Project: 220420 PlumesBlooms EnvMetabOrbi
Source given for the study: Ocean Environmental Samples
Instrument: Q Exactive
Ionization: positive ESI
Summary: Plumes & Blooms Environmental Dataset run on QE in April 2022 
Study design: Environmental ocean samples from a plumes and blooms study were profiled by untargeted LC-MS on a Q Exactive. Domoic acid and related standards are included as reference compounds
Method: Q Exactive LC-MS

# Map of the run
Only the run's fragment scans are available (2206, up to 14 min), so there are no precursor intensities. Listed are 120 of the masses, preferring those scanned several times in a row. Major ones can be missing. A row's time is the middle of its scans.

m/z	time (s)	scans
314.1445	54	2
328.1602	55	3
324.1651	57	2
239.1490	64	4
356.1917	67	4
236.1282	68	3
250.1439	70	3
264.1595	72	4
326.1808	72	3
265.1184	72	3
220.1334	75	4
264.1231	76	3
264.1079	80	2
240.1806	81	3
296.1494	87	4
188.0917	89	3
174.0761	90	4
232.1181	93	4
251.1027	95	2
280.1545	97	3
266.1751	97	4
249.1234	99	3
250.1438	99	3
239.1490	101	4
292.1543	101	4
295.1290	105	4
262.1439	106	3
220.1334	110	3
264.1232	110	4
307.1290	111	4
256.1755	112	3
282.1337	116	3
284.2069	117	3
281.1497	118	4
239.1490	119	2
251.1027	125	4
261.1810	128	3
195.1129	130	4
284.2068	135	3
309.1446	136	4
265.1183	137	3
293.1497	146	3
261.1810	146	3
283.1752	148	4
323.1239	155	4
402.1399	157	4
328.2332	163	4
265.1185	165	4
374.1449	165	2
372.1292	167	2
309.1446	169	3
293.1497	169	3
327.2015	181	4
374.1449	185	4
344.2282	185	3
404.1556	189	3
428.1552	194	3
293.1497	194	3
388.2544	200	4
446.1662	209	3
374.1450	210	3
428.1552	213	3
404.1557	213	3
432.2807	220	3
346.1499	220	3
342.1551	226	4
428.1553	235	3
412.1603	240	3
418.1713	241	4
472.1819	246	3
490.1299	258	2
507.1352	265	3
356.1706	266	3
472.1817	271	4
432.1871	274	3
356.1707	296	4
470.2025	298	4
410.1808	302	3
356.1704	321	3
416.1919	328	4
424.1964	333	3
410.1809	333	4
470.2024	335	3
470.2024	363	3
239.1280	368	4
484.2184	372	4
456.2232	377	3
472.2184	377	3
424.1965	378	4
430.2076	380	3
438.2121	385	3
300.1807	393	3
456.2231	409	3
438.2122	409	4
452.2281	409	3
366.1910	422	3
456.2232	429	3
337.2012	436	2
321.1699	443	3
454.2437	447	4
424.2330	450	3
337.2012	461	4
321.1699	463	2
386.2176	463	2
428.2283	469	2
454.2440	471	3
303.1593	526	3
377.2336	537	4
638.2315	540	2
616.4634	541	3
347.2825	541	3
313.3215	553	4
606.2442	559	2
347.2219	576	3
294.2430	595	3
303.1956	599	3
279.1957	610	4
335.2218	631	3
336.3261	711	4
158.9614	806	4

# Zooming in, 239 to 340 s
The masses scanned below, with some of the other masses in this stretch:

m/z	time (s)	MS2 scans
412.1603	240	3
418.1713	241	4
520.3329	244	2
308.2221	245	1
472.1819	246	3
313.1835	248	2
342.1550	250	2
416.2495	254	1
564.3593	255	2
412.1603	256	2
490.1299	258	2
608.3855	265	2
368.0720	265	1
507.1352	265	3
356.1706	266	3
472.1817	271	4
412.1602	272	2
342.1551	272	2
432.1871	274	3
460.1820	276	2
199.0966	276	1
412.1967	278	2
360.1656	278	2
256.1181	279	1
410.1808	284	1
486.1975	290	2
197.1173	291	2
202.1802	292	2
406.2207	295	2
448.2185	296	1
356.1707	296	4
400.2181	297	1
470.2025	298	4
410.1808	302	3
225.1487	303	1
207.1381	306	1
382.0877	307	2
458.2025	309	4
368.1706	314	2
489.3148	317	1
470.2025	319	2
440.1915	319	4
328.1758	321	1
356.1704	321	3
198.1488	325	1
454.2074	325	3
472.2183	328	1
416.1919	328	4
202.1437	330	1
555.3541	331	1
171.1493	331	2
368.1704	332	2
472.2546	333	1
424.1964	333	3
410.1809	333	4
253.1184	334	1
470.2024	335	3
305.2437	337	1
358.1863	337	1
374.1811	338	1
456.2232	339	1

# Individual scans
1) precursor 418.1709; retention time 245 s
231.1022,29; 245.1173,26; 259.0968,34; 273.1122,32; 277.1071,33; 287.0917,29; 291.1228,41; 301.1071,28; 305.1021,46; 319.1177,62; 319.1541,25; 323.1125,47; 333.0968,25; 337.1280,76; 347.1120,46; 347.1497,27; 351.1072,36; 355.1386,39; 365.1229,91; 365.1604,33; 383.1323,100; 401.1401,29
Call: Likely formula C18H24O10 ([M+NH4]+, ion C18H28NO10+). Estimated probability 0.95.
Assigned peaks: m/z 365.1229 C18H21O8+ | m/z 355.1386 C17H23O8+ | m/z 351.1072 C17H19O8+ | m/z 347.1120 C18H19O7+ | m/z 337.1280 C17H21O7+ | m/z 333.0968 C17H17O7+ | m/z 323.1125 C16H19O7+ | m/z 319.1177 C17H19O6+ | m/z 305.1021 C16H17O6+ | m/z 301.1071 C17H17O5+ | m/z 291.1228 C16H19O5+ | m/z 287.0917 C16H15O5+ | m/z 277.1071 C15H17O5+ | m/z 273.1122 C16H17O4+ | m/z 259.0968 C15H15O4+ | m/z 245.1173 C15H17O3+

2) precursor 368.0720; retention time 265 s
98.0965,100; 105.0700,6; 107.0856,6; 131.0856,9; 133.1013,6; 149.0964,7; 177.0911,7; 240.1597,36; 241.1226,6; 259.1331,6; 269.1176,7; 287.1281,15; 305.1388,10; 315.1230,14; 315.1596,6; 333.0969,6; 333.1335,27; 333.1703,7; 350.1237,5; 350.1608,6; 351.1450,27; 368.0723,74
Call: Fragments with one fitting formula: 149.0964 C10H13O+, 133.1013 C10H13+, 131.0856 C10H11+, 107.0856 C8H11+, 105.0700 C8H9+, 98.0965 C6H12N+. Formula: undetermined. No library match.

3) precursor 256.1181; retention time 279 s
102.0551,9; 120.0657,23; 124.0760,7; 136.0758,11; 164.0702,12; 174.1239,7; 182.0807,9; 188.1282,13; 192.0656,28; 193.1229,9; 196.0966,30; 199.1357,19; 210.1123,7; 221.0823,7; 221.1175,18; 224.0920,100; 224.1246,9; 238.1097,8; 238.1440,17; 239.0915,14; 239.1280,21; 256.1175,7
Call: The ion is C12H18NO5+. A better scan would help confirm this. Estimated probability 0.93.
Assigned peaks: m/z 256.1175 C12H18NO5+ (precursor) | m/z 239.0915 C12H15O5+ | m/z 224.0920 C11H14NO4+ | m/z 210.1123 C11H16NO3+ | m/z 196.0966 C10H14NO3+ | m/z 192.0656 C10H10NO3+ | m/z 182.0807 C9H12NO3+ | m/z 164.0702 C9H10NO2+ | m/z 136.0758 C8H10NO+ | m/z 124.0760 C7H10NO+ | m/z 120.0657 C4H10NO3+ | m/z 102.0551 C4H8NO2+

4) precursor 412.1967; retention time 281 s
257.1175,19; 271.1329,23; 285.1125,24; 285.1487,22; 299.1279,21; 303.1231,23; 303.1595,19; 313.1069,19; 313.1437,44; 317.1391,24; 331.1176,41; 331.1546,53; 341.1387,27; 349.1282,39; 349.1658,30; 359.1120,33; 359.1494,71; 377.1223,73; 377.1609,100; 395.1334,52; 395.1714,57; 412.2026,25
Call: Likely formula C20H26O8 ([M+NH4]+, ion C20H30NO8+). Estimated probability 0.97.
Assigned peaks: m/z 395.1714 C20H27O8+ | m/z 377.1609 C20H25O7+ | m/z 359.1494 C20H23O6+ | m/z 349.1658 C19H25O6+ | m/z 349.1282 C18H21O7+ | m/z 341.1387 C20H21O5+ | m/z 331.1546 C19H23O5+ | m/z 331.1176 C18H19O6+ | m/z 317.1391 C18H21O5+ | m/z 313.1437 C19H21O4+ | m/z 313.1069 C18H17O5+ | m/z 303.1595 C18H23O4+ | m/z 303.1231 C17H19O5+ | m/z 299.1279 C18H19O4+ | m/z 285.1487 C18H21O3+ | m/z 285.1125 C17H17O4+ | m/z 271.1329 C17H19O3+

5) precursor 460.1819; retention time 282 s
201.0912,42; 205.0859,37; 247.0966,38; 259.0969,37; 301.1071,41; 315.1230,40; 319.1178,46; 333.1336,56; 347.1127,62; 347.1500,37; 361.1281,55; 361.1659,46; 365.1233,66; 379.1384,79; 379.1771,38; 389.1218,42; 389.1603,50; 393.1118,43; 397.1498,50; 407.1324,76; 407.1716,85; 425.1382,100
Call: Likely formula C20H26O11 ([M+NH4]+, ion C20H30NO11+). Estimated probability 0.78.
Assigned peaks: m/z 397.1498 C19H25O9+ | m/z 379.1384 C19H23O8+ | m/z 365.1233 C18H21O8+ | m/z 361.1281 C19H21O7+ | m/z 347.1500 C19H23O6+ | m/z 347.1127 C18H19O7+ | m/z 333.1336 C18H21O6+ | m/z 319.1178 C17H19O6+ | m/z 315.1230 C18H19O5+ | m/z 301.1071 C17H17O5+ | m/z 247.0966 C14H15O4+ | m/z 205.0859 C12H13O3+ | m/z 201.0912 C13H13O2+

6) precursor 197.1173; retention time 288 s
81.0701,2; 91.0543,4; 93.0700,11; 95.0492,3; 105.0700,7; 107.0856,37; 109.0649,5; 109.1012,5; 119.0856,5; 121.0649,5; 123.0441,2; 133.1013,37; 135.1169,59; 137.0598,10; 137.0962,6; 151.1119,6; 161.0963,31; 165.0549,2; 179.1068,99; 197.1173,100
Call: Neutral formula C11H16O3 ([M+H]+); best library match Loliolide, SMILES C1(C)(C)CC(O)CC2(C)OC(=O)C=C12.
Assigned peaks: m/z 197.1173 C11H17O3+ (precursor) | m/z 179.1068 C11H15O2+ | m/z 161.0963 C11H13O+ | m/z 151.1119 C10H15O+ | m/z 137.0962 C9H13O+ | m/z 137.0598 C8H9O2+ | m/z 135.1169 C10H15+ | m/z 133.1013 C10H13+ | m/z 123.0441 C7H7O2+ | m/z 121.0649 C8H9O+ | m/z 119.0856 C9H11+ | m/z 109.1012 C8H13+ | m/z 109.0649 C7H9O+ | m/z 107.0856 C8H11+ | m/z 105.0700 C8H9+ | m/z 95.0492 C6H7O+ | m/z 93.0700 C7H9+ | m/z 91.0543 C7H7+ | m/z 81.0701 C6H9+

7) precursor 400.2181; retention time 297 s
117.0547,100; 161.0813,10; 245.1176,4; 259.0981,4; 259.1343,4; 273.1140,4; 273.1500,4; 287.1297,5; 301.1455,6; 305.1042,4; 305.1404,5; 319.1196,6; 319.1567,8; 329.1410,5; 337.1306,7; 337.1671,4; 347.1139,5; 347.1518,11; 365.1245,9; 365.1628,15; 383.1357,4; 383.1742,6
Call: [M+NH4]+ of C16H30O10; a weak lead is COC(=O)COCCOCCOCCOCCOCCOCC(=O)OC or something close to it. Estimated probability 0.51.
Candidates for C16H30O10 [M+NH4]+, with the chance of each: 0.07 COC(=O)COCCOCCOCCOCCOCCOCC(=O)OC | 0.07 O=C(O)CCOCCOCCOCCOCCOCCOCCC(=O)O | 0.86 something else
Assigned peaks: m/z 161.0813 C7H13O4+ | m/z 117.0547 C5H9O3+

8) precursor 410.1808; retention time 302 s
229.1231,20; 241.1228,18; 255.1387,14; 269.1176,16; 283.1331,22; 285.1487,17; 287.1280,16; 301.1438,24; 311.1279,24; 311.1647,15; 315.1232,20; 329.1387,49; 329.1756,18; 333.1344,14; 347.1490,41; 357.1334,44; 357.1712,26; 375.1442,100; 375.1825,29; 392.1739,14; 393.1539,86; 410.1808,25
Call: The ion is C20H28NO8+. Estimated probability 1.00.
Assigned peaks: m/z 410.1808 C20H28NO8+ (precursor) | m/z 393.1539 C20H25O8+ | m/z 375.1442 C20H23O7+ | m/z 357.1334 C20H21O6+ | m/z 347.1490 C19H23O6+ | m/z 333.1344 C18H21O6+ | m/z 329.1387 C19H21O5+ | m/z 315.1232 C18H19O5+ | m/z 311.1279 C19H19O4+ | m/z 301.1438 C18H21O4+ | m/z 287.1280 C17H19O4+ | m/z 285.1487 C18H21O3+ | m/z 283.1331 C18H19O3+ | m/z 269.1176 C17H17O3+ | m/z 255.1387 C17H19O2+ | m/z 241.1228 C16H17O2+ | m/z 229.1231 C15H17O2+

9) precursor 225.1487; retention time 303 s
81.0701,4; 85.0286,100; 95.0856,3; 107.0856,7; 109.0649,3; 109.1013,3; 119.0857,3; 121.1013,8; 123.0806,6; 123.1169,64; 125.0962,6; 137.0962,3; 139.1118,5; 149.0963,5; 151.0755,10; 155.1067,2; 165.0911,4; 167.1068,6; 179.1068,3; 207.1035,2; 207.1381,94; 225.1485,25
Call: Likely formula C13H20O3 ([M+H]+, ion C13H21O3+). Estimated probability 0.96.
Assigned peaks: m/z 225.1485 C13H21O3+ (precursor) | m/z 207.1381 C13H19O2+ | m/z 167.1068 C10H15O2+ | m/z 151.0755 C9H11O2+ | m/z 149.0963 C10H13O+ | m/z 139.1118 C9H15O+ | m/z 125.0962 C8H13O+ | m/z 123.1169 C9H15+ | m/z 123.0806 C8H11O+ | m/z 121.1013 C9H13+ | m/z 107.0856 C8H11+ | m/z 85.0286 C4H5O2+

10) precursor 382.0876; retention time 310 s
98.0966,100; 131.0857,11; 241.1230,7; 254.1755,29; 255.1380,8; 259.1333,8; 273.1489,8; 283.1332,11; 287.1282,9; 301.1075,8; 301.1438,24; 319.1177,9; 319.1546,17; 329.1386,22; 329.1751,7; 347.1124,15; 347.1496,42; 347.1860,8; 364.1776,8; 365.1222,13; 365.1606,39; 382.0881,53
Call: Fragments with one fitting formula: 131.0857 C10H11+, 98.0966 C6H12N+. Formula: undetermined. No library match.

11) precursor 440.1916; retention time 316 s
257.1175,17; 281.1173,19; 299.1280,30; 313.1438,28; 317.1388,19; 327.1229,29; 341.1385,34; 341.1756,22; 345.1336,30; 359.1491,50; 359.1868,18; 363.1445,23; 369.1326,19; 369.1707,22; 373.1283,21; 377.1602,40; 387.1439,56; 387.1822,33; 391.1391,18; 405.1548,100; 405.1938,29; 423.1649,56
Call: Likely formula C21H26O9 ([M+NH4]+, ion C21H30NO9+). Estimated probability 0.98.
Assigned peaks: m/z 423.1649 C21H27O9+ | m/z 405.1548 C21H25O8+ | m/z 391.1391 C20H23O8+ | m/z 387.1439 C21H23O7+ | m/z 377.1602 C20H25O7+ | m/z 373.1283 C20H21O7+ | m/z 369.1326 C21H21O6+ | m/z 363.1445 C19H23O7+ | m/z 359.1491 C20H23O6+ | m/z 345.1336 C19H21O6+ | m/z 341.1385 C20H21O5+ | m/z 327.1229 C19H19O5+ | m/z 317.1388 C18H21O5+ | m/z 313.1438 C19H21O4+ | m/z 299.1280 C18H19O4+ | m/z 281.1173 C18H17O3+ | m/z 257.1175 C16H17O3+

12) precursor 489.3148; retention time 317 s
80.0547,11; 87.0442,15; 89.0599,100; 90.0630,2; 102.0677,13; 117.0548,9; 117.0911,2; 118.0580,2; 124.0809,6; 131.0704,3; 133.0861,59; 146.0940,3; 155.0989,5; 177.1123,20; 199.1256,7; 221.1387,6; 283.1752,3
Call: Fragments with one fitting formula: 133.0861 C6H13O3+, 117.0548 C5H9O3+, 89.0599 C4H9O2+, 87.0442 C4H7O2+. Often a marker: 133.0861 (polyethylene glycol unit), 89.0599 (polyethylene glycol unit); isomers are possible. Formula: undetermined. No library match.

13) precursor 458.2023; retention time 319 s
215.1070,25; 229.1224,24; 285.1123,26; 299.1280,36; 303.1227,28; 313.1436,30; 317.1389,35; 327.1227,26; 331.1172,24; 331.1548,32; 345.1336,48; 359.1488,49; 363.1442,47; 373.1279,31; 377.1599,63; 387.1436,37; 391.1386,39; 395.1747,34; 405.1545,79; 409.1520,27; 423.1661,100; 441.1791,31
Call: Likely formula C21H28O10 ([M+NH4]+, ion C21H32NO10+). Estimated probability 0.95.
Assigned peaks: m/z 423.1661 C21H27O9+ | m/z 405.1545 C21H25O8+ | m/z 391.1386 C20H23O8+ | m/z 387.1436 C21H23O7+ | m/z 377.1599 C20H25O7+ | m/z 373.1279 C20H21O7+ | m/z 363.1442 C19H23O7+ | m/z 359.1488 C20H23O6+ | m/z 345.1336 C19H21O6+ | m/z 331.1548 C19H23O5+ | m/z 331.1172 C18H19O6+ | m/z 327.1227 C19H19O5+ | m/z 317.1389 C18H21O5+ | m/z 313.1436 C19H21O4+ | m/z 299.1280 C18H19O4+ | m/z 229.1224 C15H17O2+ | m/z 215.1070 C14H15O2+

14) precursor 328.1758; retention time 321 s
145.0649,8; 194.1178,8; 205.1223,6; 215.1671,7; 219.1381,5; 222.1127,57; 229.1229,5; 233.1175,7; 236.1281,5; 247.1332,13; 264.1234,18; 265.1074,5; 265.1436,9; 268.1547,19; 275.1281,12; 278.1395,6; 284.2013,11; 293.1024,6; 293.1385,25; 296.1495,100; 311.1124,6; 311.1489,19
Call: The ion is C16H26NO6+. Estimated probability 1.00.
Assigned peaks: m/z 311.1489 C16H23O6+ | m/z 296.1495 C15H22NO5+ | m/z 293.1385 C16H21O5+ | m/z 278.1395 C15H20NO4+ | m/z 275.1281 C16H19O4+ | m/z 268.1547 C14H22NO4+ | m/z 265.1436 C15H21O4+ | m/z 265.1074 C14H17O5+ | m/z 264.1234 C14H18NO4+ | m/z 247.1332 C15H19O3+ | m/z 236.1281 C13H18NO3+ | m/z 233.1175 C14H17O3+ | m/z 229.1229 C15H17O2+ | m/z 222.1127 C12H16NO3+ | m/z 219.1381 C14H19O2+ | m/z 205.1223 C13H17O2+ | m/z 194.1178 C11H16NO2+ | m/z 145.0649 C10H9O+

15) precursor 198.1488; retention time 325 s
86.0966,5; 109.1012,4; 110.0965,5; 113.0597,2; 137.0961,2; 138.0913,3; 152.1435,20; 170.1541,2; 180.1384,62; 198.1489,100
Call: The ion is C11H20NO2+. Estimated probability 1.00.
Assigned peaks: m/z 198.1489 C11H20NO2+ (precursor) | m/z 180.1384 C11H18NO+ | m/z 170.1541 C10H20NO+ | m/z 152.1435 C10H18N+ | m/z 138.0913 C8H12NO+ | m/z 110.0965 C7H12N+ | m/z 109.1012 C8H13+ | m/z 86.0966 C5H12N+

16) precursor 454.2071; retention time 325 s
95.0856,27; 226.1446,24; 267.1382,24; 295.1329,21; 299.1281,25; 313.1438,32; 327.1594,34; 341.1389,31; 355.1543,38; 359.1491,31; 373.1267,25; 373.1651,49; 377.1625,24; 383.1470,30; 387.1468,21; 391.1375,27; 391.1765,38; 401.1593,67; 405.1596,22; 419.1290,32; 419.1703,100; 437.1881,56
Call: The ion is C22H32NO9+. Estimated probability 0.99.
Assigned peaks: m/z 419.1703 C22H27O8+ | m/z 401.1593 C22H25O7+ | m/z 391.1765 C21H27O7+ | m/z 373.1651 C21H25O6+ | m/z 359.1491 C20H23O6+ | m/z 355.1543 C21H23O5+ | m/z 341.1389 C20H21O5+ | m/z 327.1594 C20H23O4+ | m/z 313.1438 C19H21O4+ | m/z 295.1329 C19H19O3+ | m/z 226.1446 C12H20NO3+ | m/z 95.0856 C7H11+

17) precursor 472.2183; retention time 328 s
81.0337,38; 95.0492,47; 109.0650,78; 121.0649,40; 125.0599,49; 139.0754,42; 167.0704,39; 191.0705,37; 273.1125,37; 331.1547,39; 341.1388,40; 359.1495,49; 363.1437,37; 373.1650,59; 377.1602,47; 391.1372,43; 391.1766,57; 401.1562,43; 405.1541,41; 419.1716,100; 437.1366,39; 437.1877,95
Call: Likely formula C22H30O10 ([M+NH4]+, ion C22H34NO10+). Estimated probability 0.97.
Candidates for C22H30O10 [M+NH4]+, with the chance of each: 0.10 COC(C)=C1C(=O)OC2(C1OC)C1OC1C1(O)C3C(=O)OC(C3C(C)(C)O)C(OC)C12C | 0.90 something else
Assigned peaks: m/z 419.1716 C22H27O8+ | m/z 405.1541 C21H25O8+ | m/z 391.1766 C21H27O7+ | m/z 377.1602 C20H25O7+ | m/z 373.1650 C21H25O6+ | m/z 363.1437 C19H23O7+ | m/z 359.1495 C20H23O6+ | m/z 341.1388 C20H21O5+ | m/z 331.1547 C19H23O5+ | m/z 191.0705 C11H11O3+ | m/z 167.0704 C9H11O3+ | m/z 139.0754 C8H11O2+ | m/z 125.0599 C7H9O2+ | m/z 121.0649 C8H9O+ | m/z 109.0650 C7H9O+ | m/z 95.0492 C6H7O+ | m/z 81.0337 C5H5O+

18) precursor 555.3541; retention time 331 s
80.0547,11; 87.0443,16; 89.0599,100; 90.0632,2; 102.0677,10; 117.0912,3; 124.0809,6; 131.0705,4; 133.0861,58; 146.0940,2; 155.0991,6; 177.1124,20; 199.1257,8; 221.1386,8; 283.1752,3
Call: Fragments with one fitting formula: 133.0861 C6H13O3+, 89.0599 C4H9O2+, 87.0443 C4H7O2+. Often a marker: 133.0861 (polyethylene glycol unit), 89.0599 (polyethylene glycol unit); isomers are possible. Tentative formulas, best first: C30H51O9+ 0.08. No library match.

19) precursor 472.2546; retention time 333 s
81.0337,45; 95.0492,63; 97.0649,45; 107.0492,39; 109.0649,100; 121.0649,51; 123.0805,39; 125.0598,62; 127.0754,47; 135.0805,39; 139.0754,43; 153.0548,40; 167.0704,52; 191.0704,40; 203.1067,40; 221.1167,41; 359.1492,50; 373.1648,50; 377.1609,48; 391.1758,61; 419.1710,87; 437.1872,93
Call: Ion formula probably C23H38NO9+. Estimated probability 0.56.
Assigned peaks: m/z 391.1758 C21H27O7+ | m/z 377.1609 C20H25O7+ | m/z 373.1648 C21H25O6+ | m/z 359.1492 C20H23O6+ | m/z 221.1167 C13H17O3+ | m/z 203.1067 C13H15O2+ | m/z 191.0704 C11H11O3+ | m/z 167.0704 C9H11O3+ | m/z 153.0548 C8H9O3+ | m/z 139.0754 C8H11O2+ | m/z 135.0805 C9H11O+ | m/z 127.0754 C7H11O2+ | m/z 125.0598 C7H9O2+ | m/z 123.0805 C8H11O+ | m/z 121.0649 C8H9O+ | m/z 109.0649 C7H9O+ | m/z 107.0492 C7H7O+ | m/z 97.0649 C6H9O+ | m/z 95.0492 C6H7O+ | m/z 81.0337 C5H5O+

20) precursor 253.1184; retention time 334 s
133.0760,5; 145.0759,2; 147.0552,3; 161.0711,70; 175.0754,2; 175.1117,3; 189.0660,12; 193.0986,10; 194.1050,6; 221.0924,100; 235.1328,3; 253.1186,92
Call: Likely formula C12H16N2O4 ([M+H]+, ion C12H17N2O4+). Estimated probability 0.99.
Candidates for C12H16N2O4 [M+H]+, with the chance of each: 0.11 methyl 3-[5-(3-methoxy-3-oxopropyl)pyrazin-2-yl]propanoate, COC(=O)CCc1cnc(CCC(=O)OC)cn1 | 0.89 something else
Assigned peaks: m/z 253.1186 C12H17N2O4+ (precursor) | m/z 221.0924 C11H13N2O3+ | m/z 189.0660 C10H9N2O2+ | m/z 161.0711 C9H9N2O+ | m/z 133.0760 C8H9N2+

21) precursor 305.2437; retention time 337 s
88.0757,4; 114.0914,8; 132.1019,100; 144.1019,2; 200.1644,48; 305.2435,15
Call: Likely formula C15H32N2O4 ([M+H]+, ion C15H33N2O4+). Estimated probability 0.95. Class: Carboxylic acids and derivatives.
Assigned peaks: m/z 305.2435 C15H33N2O4+ (precursor) | m/z 200.1644 C11H22NO2+ | m/z 132.1019 C6H14NO2+ | m/z 114.0914 C6H12NO+ | m/z 88.0757 C4H10NO+

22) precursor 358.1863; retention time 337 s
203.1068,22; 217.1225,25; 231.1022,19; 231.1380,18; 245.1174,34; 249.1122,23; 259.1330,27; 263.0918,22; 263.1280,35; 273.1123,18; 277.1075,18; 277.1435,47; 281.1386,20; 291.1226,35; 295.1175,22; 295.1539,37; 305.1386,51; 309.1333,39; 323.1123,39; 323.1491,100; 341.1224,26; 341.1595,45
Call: Likely formula C17H24O7 ([M+NH4]+, ion C17H28NO7+). Estimated probability 0.97.
Assigned peaks: m/z 341.1595 C17H25O7+ | m/z 323.1491 C17H23O6+ | m/z 309.1333 C16H21O6+ | m/z 305.1386 C17H21O5+ | m/z 295.1539 C16H23O5+ | m/z 295.1175 C15H19O6+ | m/z 291.1226 C16H19O5+ | m/z 281.1386 C15H21O5+ | m/z 277.1435 C16H21O4+ | m/z 277.1075 C15H17O5+ | m/z 273.1123 C16H17O4+ | m/z 263.1280 C15H19O4+ | m/z 263.0918 C14H15O5+ | m/z 259.1330 C16H19O3+ | m/z 249.1122 C14H17O4+ | m/z 245.1174 C15H17O3+ | m/z 231.1380 C15H19O2+ | m/z 231.1022 C14H15O3+ | m/z 217.1225 C14H17O2+

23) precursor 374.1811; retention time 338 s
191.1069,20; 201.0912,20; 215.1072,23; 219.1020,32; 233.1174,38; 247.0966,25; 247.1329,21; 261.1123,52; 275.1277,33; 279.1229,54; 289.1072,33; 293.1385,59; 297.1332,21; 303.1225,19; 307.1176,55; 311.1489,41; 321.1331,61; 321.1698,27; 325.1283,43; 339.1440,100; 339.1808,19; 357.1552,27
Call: Likely formula C17H24O8 ([M+NH4]+, ion C17H28NO8+). Estimated probability 0.98.
Assigned peaks: m/z 357.1552 C17H25O8+ | m/z 339.1440 C17H23O7+ | m/z 325.1283 C16H21O7+ | m/z 321.1331 C17H21O6+ | m/z 311.1489 C16H23O6+ | m/z 307.1176 C16H19O6+ | m/z 303.1225 C17H19O5+ | m/z 297.1332 C15H21O6+ | m/z 293.1385 C16H21O5+ | m/z 289.1072 C16H17O5+ | m/z 279.1229 C15H19O5+ | m/z 275.1277 C16H19O4+ | m/z 261.1123 C15H17O4+ | m/z 247.1329 C15H19O3+ | m/z 247.0966 C14H15O4+ | m/z 233.1174 C14H17O3+ | m/z 215.1072 C14H15O2+ | m/z 201.0912 C13H13O2+ | m/z 191.1069 C12H15O2+

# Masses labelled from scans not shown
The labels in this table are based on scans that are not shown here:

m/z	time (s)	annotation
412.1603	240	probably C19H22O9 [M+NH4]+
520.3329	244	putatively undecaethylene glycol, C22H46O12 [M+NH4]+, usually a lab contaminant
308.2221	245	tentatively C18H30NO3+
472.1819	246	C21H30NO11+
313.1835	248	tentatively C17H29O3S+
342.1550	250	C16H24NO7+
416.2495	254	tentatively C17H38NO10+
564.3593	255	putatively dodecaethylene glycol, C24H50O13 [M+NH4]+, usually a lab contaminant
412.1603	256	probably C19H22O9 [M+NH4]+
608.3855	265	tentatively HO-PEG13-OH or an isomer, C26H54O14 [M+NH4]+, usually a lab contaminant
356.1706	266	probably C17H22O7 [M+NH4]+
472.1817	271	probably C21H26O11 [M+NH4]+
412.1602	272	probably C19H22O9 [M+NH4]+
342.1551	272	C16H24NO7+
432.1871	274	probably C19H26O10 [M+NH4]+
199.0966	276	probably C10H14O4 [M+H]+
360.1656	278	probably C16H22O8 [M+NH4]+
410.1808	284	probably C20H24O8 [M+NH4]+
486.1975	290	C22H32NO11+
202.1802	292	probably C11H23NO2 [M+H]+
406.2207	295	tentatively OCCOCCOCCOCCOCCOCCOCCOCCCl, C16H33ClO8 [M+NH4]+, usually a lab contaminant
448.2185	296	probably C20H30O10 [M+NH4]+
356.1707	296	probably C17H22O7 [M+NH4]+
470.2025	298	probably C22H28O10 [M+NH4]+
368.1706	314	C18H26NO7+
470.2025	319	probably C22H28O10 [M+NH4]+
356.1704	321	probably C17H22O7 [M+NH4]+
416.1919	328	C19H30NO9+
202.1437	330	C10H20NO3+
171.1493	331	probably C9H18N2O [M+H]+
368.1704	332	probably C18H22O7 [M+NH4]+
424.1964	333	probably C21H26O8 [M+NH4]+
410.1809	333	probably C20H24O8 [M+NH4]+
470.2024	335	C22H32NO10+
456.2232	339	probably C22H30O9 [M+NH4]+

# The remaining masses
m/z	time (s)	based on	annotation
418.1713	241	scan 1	probably C18H24O10 [M+NH4]+
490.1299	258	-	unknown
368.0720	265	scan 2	unknown
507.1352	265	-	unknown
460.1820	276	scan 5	probably C20H26O11 [M+NH4]+
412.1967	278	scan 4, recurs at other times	probably C20H26O8 [M+NH4]+ (perhaps background, or a peak's tail)
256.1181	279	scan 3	probably C12H18NO5+
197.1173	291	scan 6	putatively Loliolide, C11H16O3 [M+H]+
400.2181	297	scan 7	tentatively COC(=O)COCCOCCOCCOCCOCCOCC(=O)OC or an isomer, C16H30O10 [M+NH4]+, usually a lab contaminant
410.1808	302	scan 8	C20H28NO8+
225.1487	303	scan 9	probably C13H20O3 [M+H]+
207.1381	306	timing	probably [M+H-H2O]+ of the molecule that gives 225.1487 (C13H20O3)
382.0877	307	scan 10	unknown
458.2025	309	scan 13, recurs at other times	probably C21H28O10 [M+NH4]+ (perhaps background, or a peak's tail)
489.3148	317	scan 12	unknown
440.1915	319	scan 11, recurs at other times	probably C21H26O9 [M+NH4]+ (perhaps background, or a peak's tail)
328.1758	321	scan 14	C16H26NO6+
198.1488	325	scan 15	C11H20NO2+
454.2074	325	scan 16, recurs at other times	C22H32NO9+ (perhaps background, or a peak's tail)
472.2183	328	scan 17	probably C22H30O10 [M+NH4]+
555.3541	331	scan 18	unknown
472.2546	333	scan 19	tentatively C23H38NO9+
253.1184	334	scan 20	probably C12H16N2O4 [M+H]+
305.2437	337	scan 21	probably C15H32N2O4 [M+H]+
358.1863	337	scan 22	probably C17H24O7 [M+NH4]+
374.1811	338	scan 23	probably C17H24O8 [M+NH4]+

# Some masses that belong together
- At 303 s, 2 masses probably come from one molecule, C13H20O3: 225.1487 [M+H]+ and 207.1381 [M+H-H2O]+.